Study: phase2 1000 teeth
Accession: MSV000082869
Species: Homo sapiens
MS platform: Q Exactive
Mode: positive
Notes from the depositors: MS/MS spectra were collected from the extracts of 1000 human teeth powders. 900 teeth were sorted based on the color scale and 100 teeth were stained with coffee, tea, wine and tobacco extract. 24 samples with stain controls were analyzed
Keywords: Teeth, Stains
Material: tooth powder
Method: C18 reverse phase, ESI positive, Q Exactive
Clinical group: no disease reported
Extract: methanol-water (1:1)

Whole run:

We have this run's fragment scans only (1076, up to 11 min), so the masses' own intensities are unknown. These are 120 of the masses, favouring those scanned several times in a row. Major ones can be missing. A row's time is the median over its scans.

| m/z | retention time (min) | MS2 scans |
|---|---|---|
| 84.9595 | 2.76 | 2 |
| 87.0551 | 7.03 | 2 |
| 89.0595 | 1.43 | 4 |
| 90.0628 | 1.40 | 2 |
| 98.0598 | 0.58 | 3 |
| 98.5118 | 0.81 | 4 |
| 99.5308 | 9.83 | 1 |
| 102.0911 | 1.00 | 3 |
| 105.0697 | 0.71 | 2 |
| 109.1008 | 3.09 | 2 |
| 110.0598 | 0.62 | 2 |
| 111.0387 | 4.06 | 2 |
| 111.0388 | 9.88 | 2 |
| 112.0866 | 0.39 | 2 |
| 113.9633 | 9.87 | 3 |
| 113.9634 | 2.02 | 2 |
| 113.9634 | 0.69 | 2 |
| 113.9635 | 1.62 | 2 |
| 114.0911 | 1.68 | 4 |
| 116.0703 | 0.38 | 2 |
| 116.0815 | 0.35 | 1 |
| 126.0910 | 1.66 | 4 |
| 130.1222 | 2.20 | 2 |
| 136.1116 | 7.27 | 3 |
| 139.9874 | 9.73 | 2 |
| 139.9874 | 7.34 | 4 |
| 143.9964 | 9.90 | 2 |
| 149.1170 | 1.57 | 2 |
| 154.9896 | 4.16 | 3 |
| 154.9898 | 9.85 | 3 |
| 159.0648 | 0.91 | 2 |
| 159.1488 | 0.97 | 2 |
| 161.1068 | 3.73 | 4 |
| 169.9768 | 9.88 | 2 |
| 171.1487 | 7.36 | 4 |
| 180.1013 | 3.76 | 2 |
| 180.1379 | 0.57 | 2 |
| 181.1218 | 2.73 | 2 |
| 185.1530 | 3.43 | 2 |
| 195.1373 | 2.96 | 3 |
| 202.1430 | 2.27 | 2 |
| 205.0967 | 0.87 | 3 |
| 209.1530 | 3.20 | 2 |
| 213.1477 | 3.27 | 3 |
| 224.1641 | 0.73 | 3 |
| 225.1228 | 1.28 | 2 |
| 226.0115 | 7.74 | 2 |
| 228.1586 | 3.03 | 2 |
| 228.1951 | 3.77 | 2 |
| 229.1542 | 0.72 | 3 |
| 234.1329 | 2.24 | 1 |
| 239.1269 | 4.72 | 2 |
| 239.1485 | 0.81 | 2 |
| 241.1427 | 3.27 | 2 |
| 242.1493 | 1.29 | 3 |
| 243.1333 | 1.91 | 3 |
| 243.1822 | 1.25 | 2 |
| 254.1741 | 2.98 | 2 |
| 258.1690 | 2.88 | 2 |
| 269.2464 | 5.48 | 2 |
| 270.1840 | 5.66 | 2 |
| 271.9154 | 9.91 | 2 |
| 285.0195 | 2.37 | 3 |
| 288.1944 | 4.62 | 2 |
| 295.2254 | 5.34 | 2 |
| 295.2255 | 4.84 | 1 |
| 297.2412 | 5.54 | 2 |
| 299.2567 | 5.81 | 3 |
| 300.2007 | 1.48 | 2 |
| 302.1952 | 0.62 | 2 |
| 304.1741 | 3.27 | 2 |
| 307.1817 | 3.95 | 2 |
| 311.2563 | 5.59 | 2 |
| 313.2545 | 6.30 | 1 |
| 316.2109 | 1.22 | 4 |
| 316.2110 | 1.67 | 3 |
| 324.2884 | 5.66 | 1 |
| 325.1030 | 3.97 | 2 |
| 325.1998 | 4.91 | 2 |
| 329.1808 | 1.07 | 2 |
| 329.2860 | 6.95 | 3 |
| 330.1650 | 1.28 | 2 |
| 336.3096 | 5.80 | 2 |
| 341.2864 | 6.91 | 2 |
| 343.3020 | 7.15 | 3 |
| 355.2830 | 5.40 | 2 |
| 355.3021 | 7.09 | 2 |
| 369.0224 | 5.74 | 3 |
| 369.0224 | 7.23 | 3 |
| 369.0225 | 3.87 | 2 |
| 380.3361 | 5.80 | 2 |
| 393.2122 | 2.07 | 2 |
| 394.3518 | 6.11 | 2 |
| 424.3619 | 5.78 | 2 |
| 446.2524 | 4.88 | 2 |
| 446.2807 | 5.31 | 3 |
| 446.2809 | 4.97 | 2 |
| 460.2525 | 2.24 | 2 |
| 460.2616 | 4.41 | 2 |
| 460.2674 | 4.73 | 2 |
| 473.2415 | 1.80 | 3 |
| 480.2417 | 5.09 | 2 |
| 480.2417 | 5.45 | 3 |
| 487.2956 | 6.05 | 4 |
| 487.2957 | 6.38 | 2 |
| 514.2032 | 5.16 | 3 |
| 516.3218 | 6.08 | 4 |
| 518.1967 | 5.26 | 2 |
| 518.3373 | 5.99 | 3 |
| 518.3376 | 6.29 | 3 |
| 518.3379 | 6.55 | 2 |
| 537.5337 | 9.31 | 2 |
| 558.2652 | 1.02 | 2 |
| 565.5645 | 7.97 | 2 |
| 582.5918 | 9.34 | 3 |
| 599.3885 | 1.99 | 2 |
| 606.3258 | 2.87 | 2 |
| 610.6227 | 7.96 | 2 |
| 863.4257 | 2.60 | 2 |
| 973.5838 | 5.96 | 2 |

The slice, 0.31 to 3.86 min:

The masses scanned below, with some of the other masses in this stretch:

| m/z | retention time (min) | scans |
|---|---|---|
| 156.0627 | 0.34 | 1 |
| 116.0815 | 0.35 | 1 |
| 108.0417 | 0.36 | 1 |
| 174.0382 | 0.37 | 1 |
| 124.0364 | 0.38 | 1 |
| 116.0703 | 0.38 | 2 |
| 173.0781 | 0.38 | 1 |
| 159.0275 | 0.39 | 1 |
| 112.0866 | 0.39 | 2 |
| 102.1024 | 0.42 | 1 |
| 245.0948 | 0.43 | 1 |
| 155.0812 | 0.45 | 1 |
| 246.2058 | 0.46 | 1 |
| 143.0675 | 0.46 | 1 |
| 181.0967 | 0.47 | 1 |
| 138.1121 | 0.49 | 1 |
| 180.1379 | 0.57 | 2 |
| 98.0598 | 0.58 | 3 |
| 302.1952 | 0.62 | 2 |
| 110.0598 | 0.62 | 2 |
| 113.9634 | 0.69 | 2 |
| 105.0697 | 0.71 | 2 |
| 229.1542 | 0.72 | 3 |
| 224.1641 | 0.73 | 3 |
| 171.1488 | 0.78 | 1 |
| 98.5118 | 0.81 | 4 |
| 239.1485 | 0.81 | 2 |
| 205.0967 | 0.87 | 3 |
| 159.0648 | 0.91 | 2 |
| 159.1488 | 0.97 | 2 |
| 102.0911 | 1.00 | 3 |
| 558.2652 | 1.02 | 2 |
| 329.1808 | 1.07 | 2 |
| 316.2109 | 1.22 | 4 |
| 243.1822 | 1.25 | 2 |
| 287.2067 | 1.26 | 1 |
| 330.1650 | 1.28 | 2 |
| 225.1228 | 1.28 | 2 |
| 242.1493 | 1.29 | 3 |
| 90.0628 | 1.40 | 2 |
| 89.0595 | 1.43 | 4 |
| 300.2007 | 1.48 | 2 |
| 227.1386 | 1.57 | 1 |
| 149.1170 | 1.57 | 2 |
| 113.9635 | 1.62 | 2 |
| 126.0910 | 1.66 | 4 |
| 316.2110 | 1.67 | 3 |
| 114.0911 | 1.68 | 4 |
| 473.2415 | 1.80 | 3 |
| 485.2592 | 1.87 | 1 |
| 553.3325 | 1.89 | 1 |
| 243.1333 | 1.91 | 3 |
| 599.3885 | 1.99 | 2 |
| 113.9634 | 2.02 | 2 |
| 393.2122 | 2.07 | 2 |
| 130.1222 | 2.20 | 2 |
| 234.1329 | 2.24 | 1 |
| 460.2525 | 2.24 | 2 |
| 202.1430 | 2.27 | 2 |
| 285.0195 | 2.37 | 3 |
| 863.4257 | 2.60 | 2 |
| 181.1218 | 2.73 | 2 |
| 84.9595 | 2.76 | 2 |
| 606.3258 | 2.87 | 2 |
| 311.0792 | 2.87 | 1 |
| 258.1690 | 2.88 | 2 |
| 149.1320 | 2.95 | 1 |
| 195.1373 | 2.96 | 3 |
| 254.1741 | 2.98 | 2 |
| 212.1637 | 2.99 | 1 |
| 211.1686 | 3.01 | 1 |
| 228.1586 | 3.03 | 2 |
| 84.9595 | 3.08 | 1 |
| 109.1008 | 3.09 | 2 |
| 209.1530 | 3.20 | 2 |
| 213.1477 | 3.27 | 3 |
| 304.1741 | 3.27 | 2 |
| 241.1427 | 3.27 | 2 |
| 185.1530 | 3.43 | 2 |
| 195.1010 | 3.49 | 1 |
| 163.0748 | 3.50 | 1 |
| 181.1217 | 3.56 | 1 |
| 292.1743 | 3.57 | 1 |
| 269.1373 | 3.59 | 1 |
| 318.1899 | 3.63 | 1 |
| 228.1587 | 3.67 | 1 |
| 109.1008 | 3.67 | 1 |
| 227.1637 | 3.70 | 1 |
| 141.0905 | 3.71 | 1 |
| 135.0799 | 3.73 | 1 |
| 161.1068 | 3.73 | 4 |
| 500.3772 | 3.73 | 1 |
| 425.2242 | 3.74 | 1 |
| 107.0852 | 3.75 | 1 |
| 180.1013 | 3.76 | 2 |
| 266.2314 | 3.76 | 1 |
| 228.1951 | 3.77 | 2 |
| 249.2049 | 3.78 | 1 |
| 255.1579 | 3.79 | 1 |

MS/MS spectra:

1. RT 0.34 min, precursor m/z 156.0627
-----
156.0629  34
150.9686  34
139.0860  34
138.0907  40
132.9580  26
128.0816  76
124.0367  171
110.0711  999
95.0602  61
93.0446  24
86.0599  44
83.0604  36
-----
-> Neutral losses: CH4O to 124.0367. Low-mass fragments fit 110.0711 C5H8N3+. Possible markers: 110.0711 (histidine immonium). No formula scored well. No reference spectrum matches.

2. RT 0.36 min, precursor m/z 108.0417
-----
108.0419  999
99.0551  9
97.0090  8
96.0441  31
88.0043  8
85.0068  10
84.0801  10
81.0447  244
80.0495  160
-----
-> No formula scored well. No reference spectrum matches.

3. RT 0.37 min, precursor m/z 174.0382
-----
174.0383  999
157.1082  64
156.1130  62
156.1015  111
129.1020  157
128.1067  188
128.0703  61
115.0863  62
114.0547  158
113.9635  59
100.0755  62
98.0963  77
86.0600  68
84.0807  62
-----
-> Composition C5H5N5NaO+; not identified further. This ion alone may not settle the call.

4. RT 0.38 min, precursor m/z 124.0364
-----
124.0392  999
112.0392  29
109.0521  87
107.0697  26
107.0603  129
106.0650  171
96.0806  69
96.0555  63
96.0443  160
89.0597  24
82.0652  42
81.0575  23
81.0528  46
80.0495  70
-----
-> Composition C4H7NNaO2+; not identified further. This ion alone may not settle the call.

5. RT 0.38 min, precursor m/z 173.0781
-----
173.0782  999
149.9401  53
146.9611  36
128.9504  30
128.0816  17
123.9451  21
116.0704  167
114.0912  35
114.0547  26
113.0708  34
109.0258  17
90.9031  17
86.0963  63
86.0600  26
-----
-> Likely inorganic or metal-containing ion. A better scan would help confirm this.

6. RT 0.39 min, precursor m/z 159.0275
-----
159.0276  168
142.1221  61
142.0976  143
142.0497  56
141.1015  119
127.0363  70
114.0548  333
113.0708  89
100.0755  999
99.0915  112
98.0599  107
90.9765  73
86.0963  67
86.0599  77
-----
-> Tentative composition C5H4N4NaO+. This ion alone may not settle the call. Much of the strong signal is not assigned to this ion.

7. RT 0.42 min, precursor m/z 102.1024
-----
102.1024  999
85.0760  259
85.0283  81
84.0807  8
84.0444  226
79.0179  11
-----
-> Ion C4H12N3+, likely [M+H]+ of C4H11N3; structure open.

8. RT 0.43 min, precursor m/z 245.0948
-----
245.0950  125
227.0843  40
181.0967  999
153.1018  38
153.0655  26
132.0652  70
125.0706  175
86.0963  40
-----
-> Tentatively Cyclo(L-Pro-OMet), C[S+]([O-])CCC1NC(=O)C2CCCN2C1=O or a related isomer (C10H16N2O3S, [M+H]+). Class: Carboxylic acids and derivatives.
Peaks: 245.0950: precursor | 181.0967: C9H13N2O2+ (loss of CH4OS) | 132.0652: C5H10NO3+ | 125.0706: C6H9N2O+

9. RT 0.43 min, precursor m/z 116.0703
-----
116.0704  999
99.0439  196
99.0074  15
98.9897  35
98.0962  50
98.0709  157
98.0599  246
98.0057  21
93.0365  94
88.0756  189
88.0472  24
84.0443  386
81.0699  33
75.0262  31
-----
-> Ion C5H10NO2+, likely [M+H]+ of C5H9NO2; structure open.
Peaks: 116.0704: precursor | 99.0439: C5H7O2+ (loss of NH3) | 98.0599: C5H8NO+ (loss of H2O) | 88.0756: C4H10NO+ (loss of CO) | 84.0443: C4H6NO+ (loss of CH4O)

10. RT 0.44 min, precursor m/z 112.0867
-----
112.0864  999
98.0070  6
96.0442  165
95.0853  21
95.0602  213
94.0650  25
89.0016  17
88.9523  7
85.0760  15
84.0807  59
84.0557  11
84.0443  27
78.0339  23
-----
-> Ion C5H10N3+, likely [M+H]+ of C5H9N3; structure open.

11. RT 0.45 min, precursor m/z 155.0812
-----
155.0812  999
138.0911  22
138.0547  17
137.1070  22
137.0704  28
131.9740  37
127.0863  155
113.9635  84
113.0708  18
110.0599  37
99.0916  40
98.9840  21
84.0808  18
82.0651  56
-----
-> [M+H]+ of C7H10N2O2; probably Cyclo-prolylglycine, O=C1NCC(=O)N2CCCC12 or a near isomer. Class: Carboxylic acids and derivatives.
Peaks: 155.0812: precursor | 138.0547: C7H8NO2+ (loss of NH3) | 137.0704: C7H9N2O+ (loss of H2O) | 127.0863: C6H11N2O+ (loss of CO) | 113.0708: C5H9N2O+ (loss of C2H2O) | 110.0599: C6H8NO+ (loss of CH3NO) | 99.0916: C5H11N2+ (loss of C2O2) | 84.0808: C5H10N+ (loss of C2HNO2) | 82.0651: C5H8N+ (loss of C2H3NO2)

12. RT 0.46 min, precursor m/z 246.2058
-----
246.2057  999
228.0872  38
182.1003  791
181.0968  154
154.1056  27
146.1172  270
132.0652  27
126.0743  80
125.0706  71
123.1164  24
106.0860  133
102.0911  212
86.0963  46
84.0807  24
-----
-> Composition C13H28NO3+; not identified further.

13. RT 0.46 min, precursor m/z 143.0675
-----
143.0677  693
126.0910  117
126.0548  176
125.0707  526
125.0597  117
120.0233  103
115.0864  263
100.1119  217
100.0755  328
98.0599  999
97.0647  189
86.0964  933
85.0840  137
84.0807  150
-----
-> Low-mass fragments fit 98.0599 C5H8NO+. No formula scored well. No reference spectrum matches.

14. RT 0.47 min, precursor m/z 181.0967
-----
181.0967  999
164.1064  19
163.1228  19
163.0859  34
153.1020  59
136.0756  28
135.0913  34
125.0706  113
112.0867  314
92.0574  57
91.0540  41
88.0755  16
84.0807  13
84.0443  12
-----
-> Composition C9H13N2O2+; not identified further.
Peaks: 181.0967: precursor | 163.0859: C9H11N2O+ (loss of H2O) | 153.1020: C8H13N2O+ (loss of CO) | 136.0756: C8H10NO+ (loss of CH3NO) | 135.0913: C8H11N2+ (loss of CH2O2) | 125.0706: C6H9N2O+ (loss of C3H4O) | 91.0540: C7H7+ (loss of C2H6N2O2) | 88.0755: C4H10NO+ (loss of C5H3NO) | 84.0807: C5H10N+ (loss of C4H3NO2)

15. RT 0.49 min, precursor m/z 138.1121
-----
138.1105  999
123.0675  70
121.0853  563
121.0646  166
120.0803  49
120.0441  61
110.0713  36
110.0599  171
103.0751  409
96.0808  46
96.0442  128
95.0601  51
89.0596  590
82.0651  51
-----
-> Ion C5H16NO3+, likely [M+NH4]+ of C5H12O3; structure open. A better scan would help confirm this.
Peaks: 138.1105: precursor | 121.0853: C5H13O3+ (loss of NH3) | 103.0751: C5H11O2+ (loss of H2O + NH3) | 89.0596: C4H9O2+
Chance of each structure for C5H12O3 [M+NH4]+: 2-(2-Methoxyethoxy)ethanol, COCCOCCO 0.37 | something else 0.63

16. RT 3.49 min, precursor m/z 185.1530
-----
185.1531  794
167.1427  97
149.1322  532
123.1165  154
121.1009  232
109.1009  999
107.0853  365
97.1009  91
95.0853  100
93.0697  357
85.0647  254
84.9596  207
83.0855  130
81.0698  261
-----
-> Ion C11H21O2+, likely [M+H]+ of C11H20O2; structure open.
Peaks: 185.1531: precursor | 167.1427: C11H19O+ (loss of H2O) | 149.1322: C11H17+ (loss of 2 H2O) | 123.1165: C9H15+ (loss of C2H6O2) | 121.1009: C9H13+ | 109.1009: C8H13+ (loss of C3H8O2) | 107.0853: C8H11+ | 97.1009: C7H13+ (loss of C4H8O2) | 95.0853: C7H11+ (loss of C4H10O2) | 93.0697: C7H9+ | 85.0647: C5H9O+ | 83.0855: C6H11+ | 81.0698: C6H9+

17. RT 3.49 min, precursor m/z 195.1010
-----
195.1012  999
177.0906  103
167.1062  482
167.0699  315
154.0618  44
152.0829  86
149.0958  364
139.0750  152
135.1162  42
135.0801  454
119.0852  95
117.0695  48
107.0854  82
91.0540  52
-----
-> Ion C11H15O3+, likely [M+H]+ of C11H14O3; structure open.
Peaks: 195.1012: precursor | 177.0906: C11H13O2+ (loss of H2O) | 167.1062: C10H15O2+ (loss of CO) | 167.0699: C9H11O3+ (loss of C2H4) | 152.0829: C9H12O2+• | 149.0958: C10H13O+ (loss of CH2O2) | 139.0750: C8H11O2+ (loss of C3H4O) | 135.0801: C9H11O+ (loss of C2H4O2) | 119.0852: C9H11+ (loss of C2H4O3) | 117.0695: C9H9+ (loss of C2H6O3) | 107.0854: C8H11+ (loss of C3H4O3) | 91.0540: C7H7+

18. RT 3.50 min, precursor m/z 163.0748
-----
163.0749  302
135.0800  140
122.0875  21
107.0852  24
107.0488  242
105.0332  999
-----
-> Composition C10H11O2+; not identified further.
Peaks: 163.0749: precursor | 135.0800: C9H11O+ (loss of CO) | 107.0488: C7H7O+ (loss of C3H4O) | 105.0332: C7H5O+ (loss of C3H6O)

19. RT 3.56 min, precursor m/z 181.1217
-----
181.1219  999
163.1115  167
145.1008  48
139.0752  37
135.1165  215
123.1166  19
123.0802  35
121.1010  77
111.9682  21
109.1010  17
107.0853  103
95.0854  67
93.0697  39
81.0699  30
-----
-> Neutral formula C11H16O2 ([M+H]+); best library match Dihydroactinidiolide, SMILES CC1(C)CCCC2(C)OC(=O)C=C12. Class: Benzofurans.
Peaks: 181.1219: precursor | 163.1115: C11H15O+ (loss of H2O) | 145.1008: C11H13+ (loss of 2 H2O) | 139.0752: C8H11O2+ (loss of C3H6) | 135.1165: C10H15+ (loss of CH2O2) | 123.0802: C8H11O+ (loss of C3H6O) | 121.1010: C9H13+ (loss of C2H4O2) | 109.1010: C8H13+ (loss of C3H4O2) | 107.0853: C8H11+ (loss of C3H6O2) | 95.0854: C7H11+ (loss of C4H6O2) | 93.0697: C7H9+ (loss of C4H8O2) | 81.0699: C6H9+

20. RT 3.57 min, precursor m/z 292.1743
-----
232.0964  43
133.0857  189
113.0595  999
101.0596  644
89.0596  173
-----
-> Tentative composition C13H26NO6+.
Peaks: 133.0857: C6H13O3+ | 113.0595: C6H9O2+ | 101.0596: C5H9O2+ | 89.0596: C4H9O2+

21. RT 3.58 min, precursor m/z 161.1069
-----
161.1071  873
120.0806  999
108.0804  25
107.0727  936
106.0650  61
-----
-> Composition C10H13N2+; not identified further. Class: Organonitrogen compounds.
Peaks: 161.1071: precursor | 120.0806: C8H10N+ (loss of C2H3N) | 107.0727: C7H9N+• | 106.0650: C7H8N+ (loss of C3H5N)

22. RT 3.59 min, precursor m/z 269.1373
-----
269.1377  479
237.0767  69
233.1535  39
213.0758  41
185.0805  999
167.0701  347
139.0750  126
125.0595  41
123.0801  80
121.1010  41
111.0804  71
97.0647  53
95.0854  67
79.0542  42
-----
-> Composition C14H21O5+; not identified further.
Peaks: 269.1377: precursor | 213.0758: C10H13O5+ (loss of C4H8) | 185.0805: C9H13O4+ (loss of C5H8O) | 167.0701: C9H11O3+ | 139.0750: C8H11O2+ | 125.0595: C7H9O2+ | 123.0801: C8H11O+ | 121.1010: C9H13+ | 111.0804: C7H11O+ | 97.0647: C6H9O+ | 95.0854: C7H11+ | 79.0542: C6H7+

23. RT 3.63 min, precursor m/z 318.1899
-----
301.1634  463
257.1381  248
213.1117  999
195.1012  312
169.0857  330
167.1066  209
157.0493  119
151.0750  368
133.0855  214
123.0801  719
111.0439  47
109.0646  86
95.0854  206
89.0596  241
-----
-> Ion C15H28NO6+, likely [M+NH4]+ of C15H24O6; structure open.
Peaks: 301.1634: C15H25O6+ (loss of NH3) | 257.1381: C13H21O5+ (loss of C2H7NO) | 213.1117: C11H17O4+ | 169.0857: C9H13O3+ | 167.1066: C10H15O2+ | 157.0493: C7H9O4+ | 151.0750: C9H11O2+ | 133.0855: C6H13O3+ | 123.0801: C8H11O+ | 111.0439: C6H7O2+ | 109.0646: C7H9O+ | 95.0854: C7H11+ | 89.0596: C4H9O2+

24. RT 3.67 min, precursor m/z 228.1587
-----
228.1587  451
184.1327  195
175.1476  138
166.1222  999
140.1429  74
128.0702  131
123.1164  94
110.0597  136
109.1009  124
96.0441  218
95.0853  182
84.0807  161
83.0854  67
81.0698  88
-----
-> Ion C12H22NO3+, likely [M+H]+ of C12H21NO3; structure open.
Peaks: 228.1587: precursor | 184.1327: C10H18NO2+ (loss of C2H4O) | 166.1222: C10H16NO+ (loss of C2H6O2) | 140.1429: C9H18N+ (loss of C3H4O3) | 128.0702: C6H10NO2+ | 123.1164: C9H15+ | 110.0597: C6H8NO+ | 109.1009: C8H13+ | 96.0441: C5H6NO+ | 95.0853: C7H11+ | 84.0807: C5H10N+ | 83.0854: C6H11+ | 81.0698: C6H9+

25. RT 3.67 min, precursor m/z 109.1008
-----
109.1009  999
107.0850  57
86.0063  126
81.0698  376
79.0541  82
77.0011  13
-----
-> Composition C8H13+; not identified further.
Peaks: 109.1009: precursor | 81.0698: C6H9+ (loss of C2H4) | 79.0541: C6H7+ (loss of C2H6)

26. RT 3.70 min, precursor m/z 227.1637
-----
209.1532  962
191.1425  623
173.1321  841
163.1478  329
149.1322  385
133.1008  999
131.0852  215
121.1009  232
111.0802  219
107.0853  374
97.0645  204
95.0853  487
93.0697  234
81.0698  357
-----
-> Composition C13H23O3+; not identified further.
Peaks: 209.1532: C13H21O2+ (loss of H2O) | 191.1425: C13H19O+ (loss of 2 H2O) | 173.1321: C13H17+ (loss of 3 H2O) | 163.1478: C12H19+ (loss of CH2O2 + H2O) | 149.1322: C11H17+ (loss of C2H6O3) | 133.1008: C10H13+ | 131.0852: C10H11+ | 121.1009: C9H13+ | 111.0802: C7H11O+ | 107.0853: C8H11+ | 97.0645: C6H9O+ | 95.0853: C7H11+ | 93.0697: C7H9+ | 81.0698: C6H9+

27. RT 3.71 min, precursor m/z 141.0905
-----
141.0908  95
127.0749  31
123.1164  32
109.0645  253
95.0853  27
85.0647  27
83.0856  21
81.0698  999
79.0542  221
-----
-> Composition C8H13O2+; not identified further.
Peaks: 141.0908: precursor | 109.0645: C7H9O+ (loss of CH4O) | 81.0698: C6H9+ (loss of C2H4O2) | 79.0542: C6H7+ (loss of C2H6O2)

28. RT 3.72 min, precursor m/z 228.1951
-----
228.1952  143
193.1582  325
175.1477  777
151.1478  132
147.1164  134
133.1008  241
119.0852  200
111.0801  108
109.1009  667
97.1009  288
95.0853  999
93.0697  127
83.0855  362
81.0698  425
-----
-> Composition C13H26NO2+; not identified further. Class: Fatty Acyls.
Peaks: 228.1952: precursor | 193.1582: C13H21O+ (loss of H2O + NH3) | 175.1477: C13H19+ (loss of 2 H2O + NH3) | 151.1478: C11H19+ (loss of C2H7NO2) | 147.1164: C11H15+ | 133.1008: C10H13+ | 119.0852: C9H11+ | 111.0801: C7H11O+ | 109.1009: C8H13+ | 97.1009: C7H13+ | 95.0853: C7H11+ | 93.0697: C7H9+ | 83.0855: C6H11+ | 81.0698: C6H9+

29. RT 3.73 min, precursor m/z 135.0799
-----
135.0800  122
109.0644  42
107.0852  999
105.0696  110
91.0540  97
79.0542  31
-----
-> Composition C9H11O+; not identified further. Class: Benzene and substituted derivatives.
Peaks: 135.0800: precursor | 109.0644: C7H9O+ (loss of C2H2) | 107.0852: C8H11+ (loss of CO) | 105.0696: C8H9+ (loss of CH2O) | 91.0540: C7H7+ (loss of C2H4O)

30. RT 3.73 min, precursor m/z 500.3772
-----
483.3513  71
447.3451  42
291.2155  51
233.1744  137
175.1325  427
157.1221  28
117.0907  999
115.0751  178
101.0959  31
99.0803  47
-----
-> Likely PPG (8), CC(O)COC(C)COC(C)COC(C)COC(C)COC(C)COC(C)COC(C)CO (C24H50O9, [M+NH4]+). Class: Organooxygen compounds.
Peaks: 483.3513: C24H51O9+ (loss of NH3) | 233.1744: C12H25O4+ | 175.1325: C9H19O3+ | 117.0907: C6H13O2+ | 115.0751: C6H11O2+ | 99.0803: C6H11O+
Chance of each structure for C24H50O9 [M+NH4]+: PPG (8), CC(O)COC(C)COC(C)COC(C)COC(C)COC(C)COC(C)COC(C)CO 0.77 | OCCCOCCCOCCCOCCCOCCCOCCCOCCCOCCCO 0.05 | CC(O)COC(C)COC(C)COC(C)COCC(C)OCC(C)OCC(C)OCC(C)O 0.04 | something else 0.14

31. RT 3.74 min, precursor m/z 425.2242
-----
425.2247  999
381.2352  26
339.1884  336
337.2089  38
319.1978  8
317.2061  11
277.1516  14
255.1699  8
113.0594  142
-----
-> Ion C19H34N2NaO7+, likely [M+Na]+ of C19H34N2O7; structure open. Class: Carboxylic acids and derivatives.
Peaks: 425.2247: precursor | 381.2352: C18H34N2NaO5+ (loss of CO2) | 339.1884: C15H28N2NaO5+ (loss of C4H6O2) | 337.2089: C16H30N2NaO4+ (loss of C3H4O3) | 277.1516: C13H22N2NaO3+ | 113.0594: C6H9O2+
Chance of each structure for C19H34N2O7 [M+Na]+: C=C(C)C(=O)OCCOC(=O)NCC(C)(C)CC(C)CCNC(=O)OCCO 0.11 | C=C(C)C(=O)OCCOC(=O)NCCC(C)CC(C)(C)CNC(=O)OCCO 0.09 | C=C(C)C(=O)OCCOC(=O)NCC(C)CC(C)(C)CCNC(=O)OCCO (in silico) 0.07 | C=C(C)C(=O)OCCOC(=O)NCCC(C)(C)CC(C)CNC(=O)OCCO (in silico) 0.06 | something else 0.67

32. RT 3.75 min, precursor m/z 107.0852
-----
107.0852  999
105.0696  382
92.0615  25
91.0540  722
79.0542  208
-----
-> Composition C8H11+; not identified further.
Peaks: 107.0852: precursor | 91.0540: C7H7+ (loss of CH4) | 79.0542: C6H7+ (loss of C2H4)

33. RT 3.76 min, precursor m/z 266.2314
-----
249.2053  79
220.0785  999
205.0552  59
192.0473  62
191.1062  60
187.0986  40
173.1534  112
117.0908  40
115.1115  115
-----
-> Ion C13H32NO4+, likely [M+NH4]+ of C13H28O4; structure open. Much of the strong signal is not assigned to this ion.

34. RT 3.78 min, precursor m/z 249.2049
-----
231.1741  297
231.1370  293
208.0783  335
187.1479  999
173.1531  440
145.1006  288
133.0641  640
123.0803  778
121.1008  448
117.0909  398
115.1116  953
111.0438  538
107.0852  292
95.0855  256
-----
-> Appears at about the same time as scan 33, and the two masses fit one molecule, C13H28O4, as [M+NH4]+ there and [M+H]+ here. The ion is then C13H29O4+.
Peaks: 173.1531: C10H21O2+ (loss of C3H8O2) | 123.0803: C8H11O+ | 121.1008: C9H13+ | 117.0909: C6H13O2+ | 115.1116: C7H15O+ | 107.0852: C8H11+ | 95.0855: C7H11+

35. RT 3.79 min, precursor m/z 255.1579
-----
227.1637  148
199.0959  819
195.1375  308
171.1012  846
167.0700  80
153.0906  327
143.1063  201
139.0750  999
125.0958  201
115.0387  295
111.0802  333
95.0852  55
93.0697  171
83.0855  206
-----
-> Composition C14H23O4+; not identified further.
Peaks: 227.1637: C13H23O3+ (loss of CO) | 199.0959: C10H15O4+ (loss of C4H8) | 195.1375: C12H19O2+ (loss of C2H4O2) | 171.1012: C9H15O3+ (loss of C5H8O) | 167.0700: C9H11O3+ (loss of C5H12O) | 153.0906: C9H13O2+ | 143.1063: C8H15O2+ | 139.0750: C8H11O2+ | 125.0958: C8H13O+ | 115.0387: C5H7O3+ | 111.0802: C7H11O+ | 95.0852: C7H11+ | 93.0697: C7H9+ | 83.0855: C6H11+

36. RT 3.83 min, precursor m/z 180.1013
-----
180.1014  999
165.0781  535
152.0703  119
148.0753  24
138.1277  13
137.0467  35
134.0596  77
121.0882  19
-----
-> [M+H]+ of C10H13NO2; best candidate, uncertain: ethyl 4-(methylamino)benzoate, CCOC(=O)c1ccc(NC)cc1. Class: Benzene and substituted derivatives.
Peaks: 180.1014: precursor | 165.0781: C9H11NO2+• | 152.0703: C8H10NO2+ (loss of C2H4) | 148.0753: C9H10NO+ (loss of CH4O) | 134.0596: C8H8NO+ (loss of C2H6O)
Chance of each structure for C10H13NO2 [M+H]+: ethyl 4-(methylamino)benzoate, CCOC(=O)c1ccc(NC)cc1 0.62 | methyl 4-(dimethylamino)benzoate, COC(=O)c1ccc(N(C)C)cc1 0.04 | something else 0.34

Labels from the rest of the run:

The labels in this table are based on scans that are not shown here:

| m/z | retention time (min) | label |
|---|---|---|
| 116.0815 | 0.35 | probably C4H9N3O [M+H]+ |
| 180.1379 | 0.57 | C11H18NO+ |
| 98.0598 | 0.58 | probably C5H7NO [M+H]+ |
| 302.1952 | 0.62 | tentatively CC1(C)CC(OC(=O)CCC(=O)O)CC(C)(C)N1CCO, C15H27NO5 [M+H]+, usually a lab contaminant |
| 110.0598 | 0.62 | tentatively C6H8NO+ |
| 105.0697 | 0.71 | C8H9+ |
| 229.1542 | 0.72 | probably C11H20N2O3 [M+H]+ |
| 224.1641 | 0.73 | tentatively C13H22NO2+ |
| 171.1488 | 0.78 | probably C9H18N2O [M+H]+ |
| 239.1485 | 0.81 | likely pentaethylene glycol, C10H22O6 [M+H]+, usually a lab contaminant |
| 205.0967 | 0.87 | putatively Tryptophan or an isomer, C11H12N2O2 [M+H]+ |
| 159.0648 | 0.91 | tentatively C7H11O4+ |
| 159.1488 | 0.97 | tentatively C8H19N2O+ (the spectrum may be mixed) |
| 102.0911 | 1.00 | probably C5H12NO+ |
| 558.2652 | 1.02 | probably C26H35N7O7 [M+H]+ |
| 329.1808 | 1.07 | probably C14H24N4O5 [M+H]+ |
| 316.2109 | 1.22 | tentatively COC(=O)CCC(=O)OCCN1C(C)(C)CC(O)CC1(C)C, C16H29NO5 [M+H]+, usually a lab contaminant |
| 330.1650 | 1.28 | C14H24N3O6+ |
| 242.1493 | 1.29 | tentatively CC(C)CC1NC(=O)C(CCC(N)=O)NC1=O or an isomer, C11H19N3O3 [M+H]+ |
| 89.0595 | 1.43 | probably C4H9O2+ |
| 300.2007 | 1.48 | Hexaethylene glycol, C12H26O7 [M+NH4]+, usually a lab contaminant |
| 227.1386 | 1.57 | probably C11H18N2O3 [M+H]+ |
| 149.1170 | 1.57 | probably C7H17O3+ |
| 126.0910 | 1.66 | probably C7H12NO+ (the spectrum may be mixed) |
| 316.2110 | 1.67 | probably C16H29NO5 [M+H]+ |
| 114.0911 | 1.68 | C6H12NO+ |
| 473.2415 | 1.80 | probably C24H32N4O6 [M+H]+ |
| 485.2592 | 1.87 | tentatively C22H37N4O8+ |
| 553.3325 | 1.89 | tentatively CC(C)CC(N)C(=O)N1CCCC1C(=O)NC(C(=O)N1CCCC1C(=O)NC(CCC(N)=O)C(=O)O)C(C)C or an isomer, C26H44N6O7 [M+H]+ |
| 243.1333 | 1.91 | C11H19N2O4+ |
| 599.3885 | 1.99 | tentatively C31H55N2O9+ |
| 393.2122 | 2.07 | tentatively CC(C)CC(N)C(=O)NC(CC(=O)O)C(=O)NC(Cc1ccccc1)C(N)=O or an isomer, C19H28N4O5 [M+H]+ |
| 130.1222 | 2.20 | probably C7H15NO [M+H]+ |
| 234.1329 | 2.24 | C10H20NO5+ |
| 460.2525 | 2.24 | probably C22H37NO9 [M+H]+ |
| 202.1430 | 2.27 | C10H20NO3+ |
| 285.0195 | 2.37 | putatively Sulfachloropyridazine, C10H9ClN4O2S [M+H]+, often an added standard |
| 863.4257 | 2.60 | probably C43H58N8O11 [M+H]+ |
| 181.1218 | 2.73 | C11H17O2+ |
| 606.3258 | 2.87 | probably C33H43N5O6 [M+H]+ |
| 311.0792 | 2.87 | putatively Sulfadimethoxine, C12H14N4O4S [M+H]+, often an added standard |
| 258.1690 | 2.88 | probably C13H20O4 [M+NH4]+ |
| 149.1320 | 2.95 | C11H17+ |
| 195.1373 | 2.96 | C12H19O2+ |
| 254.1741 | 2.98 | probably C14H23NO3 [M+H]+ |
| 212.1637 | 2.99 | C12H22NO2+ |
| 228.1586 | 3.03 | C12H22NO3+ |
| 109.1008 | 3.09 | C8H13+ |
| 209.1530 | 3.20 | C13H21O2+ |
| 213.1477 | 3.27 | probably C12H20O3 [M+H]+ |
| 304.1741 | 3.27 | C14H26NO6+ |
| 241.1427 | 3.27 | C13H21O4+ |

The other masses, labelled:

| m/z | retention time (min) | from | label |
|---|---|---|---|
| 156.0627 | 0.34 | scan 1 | no label |
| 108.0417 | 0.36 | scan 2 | no label |
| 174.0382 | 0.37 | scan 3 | probably C5H5N5NaO+ |
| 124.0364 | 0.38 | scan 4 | probably C4H7NNaO2+ |
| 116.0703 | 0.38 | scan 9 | probably C5H9NO2 [M+H]+ |
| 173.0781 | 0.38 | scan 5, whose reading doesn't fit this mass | no label |
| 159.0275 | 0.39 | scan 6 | tentatively C5H4N4NaO+ (the spectrum may be mixed) |
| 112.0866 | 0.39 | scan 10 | probably C5H9N3 [M+H]+ |
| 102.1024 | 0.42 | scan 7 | probably C4H11N3 [M+H]+ |
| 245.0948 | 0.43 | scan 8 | tentatively Cyclo(L-Pro-OMet) or an isomer, C10H16N2O3S [M+H]+ |
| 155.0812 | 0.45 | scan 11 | likely Cyclo-prolylglycine or an isomer, C7H10N2O2 [M+H]+ |
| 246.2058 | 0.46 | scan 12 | probably C13H28NO3+ |
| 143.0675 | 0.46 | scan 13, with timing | probably [M+Na]+ of the molecule that gives 138.1121 (C5H12O3) |
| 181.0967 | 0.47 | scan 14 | C9H13N2O2+ |
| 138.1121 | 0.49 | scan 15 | probably C5H12O3 [M+NH4]+ |
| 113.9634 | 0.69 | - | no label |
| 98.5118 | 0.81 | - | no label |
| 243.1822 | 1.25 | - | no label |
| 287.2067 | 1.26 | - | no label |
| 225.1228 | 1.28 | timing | probably [M+H-NH3]+ of the molecule that gives 242.1493 (tentatively CC(C)CC1NC(=O)C(CCC(N)=O)NC1=O or an isomer) |
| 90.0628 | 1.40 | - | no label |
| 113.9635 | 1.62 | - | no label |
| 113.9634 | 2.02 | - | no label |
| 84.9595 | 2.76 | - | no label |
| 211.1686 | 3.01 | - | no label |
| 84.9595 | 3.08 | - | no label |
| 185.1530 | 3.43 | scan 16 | probably C11H20O2 [M+H]+ |
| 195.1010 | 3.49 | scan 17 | probably C11H14O3 [M+H]+ |
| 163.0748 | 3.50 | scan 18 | C10H11O2+ |
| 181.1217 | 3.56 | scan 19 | putatively Dihydroactinidiolide, C11H16O2 [M+H]+ |
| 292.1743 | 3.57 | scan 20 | tentatively C13H26NO6+ |
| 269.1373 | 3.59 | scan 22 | C14H21O5+ |
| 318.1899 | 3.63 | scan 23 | probably C15H24O6 [M+NH4]+ |
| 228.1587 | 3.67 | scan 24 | probably C12H21NO3 [M+H]+ |
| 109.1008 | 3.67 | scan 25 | C8H13+ |
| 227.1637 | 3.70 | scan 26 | C13H23O3+ |
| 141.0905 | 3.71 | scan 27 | C8H13O2+ |
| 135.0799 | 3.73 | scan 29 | C9H11O+ |
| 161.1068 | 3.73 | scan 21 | C10H13N2+ |
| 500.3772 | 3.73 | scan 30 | likely PPG (8), C24H50O9 [M+NH4]+, usually a lab contaminant |
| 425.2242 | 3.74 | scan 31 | probably C19H34N2O7 [M+Na]+ |
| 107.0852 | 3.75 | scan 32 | C8H11+ |
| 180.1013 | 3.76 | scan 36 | tentatively ethyl 4-(methylamino)benzoate, C10H13NO2 [M+H]+ |
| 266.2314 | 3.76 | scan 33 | probably C13H28O4 [M+NH4]+ (the spectrum may be mixed) |
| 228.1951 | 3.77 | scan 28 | C13H26NO2+ |
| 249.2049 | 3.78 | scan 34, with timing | probably [M+H]+ of the molecule that gives 266.2314 (C13H28O4) |
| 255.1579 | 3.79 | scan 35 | C14H23O4+ |

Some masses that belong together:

- At 0.49 min, 2 masses probably come from one molecule, C5H12O3: 138.1121 [M+NH4]+ and 143.0675 [M+Na]+.
- At 1.29 min, 2 masses probably come from one molecule, tentatively CC(C)CC1NC(=O)C(CCC(N)=O)NC1=O or an isomer (C11H19N3O3): 242.1493 [M+H]+ and 225.1228 [M+H-NH3]+.
- At 3.76 min, 2 masses probably come from one molecule, C13H28O4: 266.2314 [M+NH4]+ and 249.2049 [M+H]+.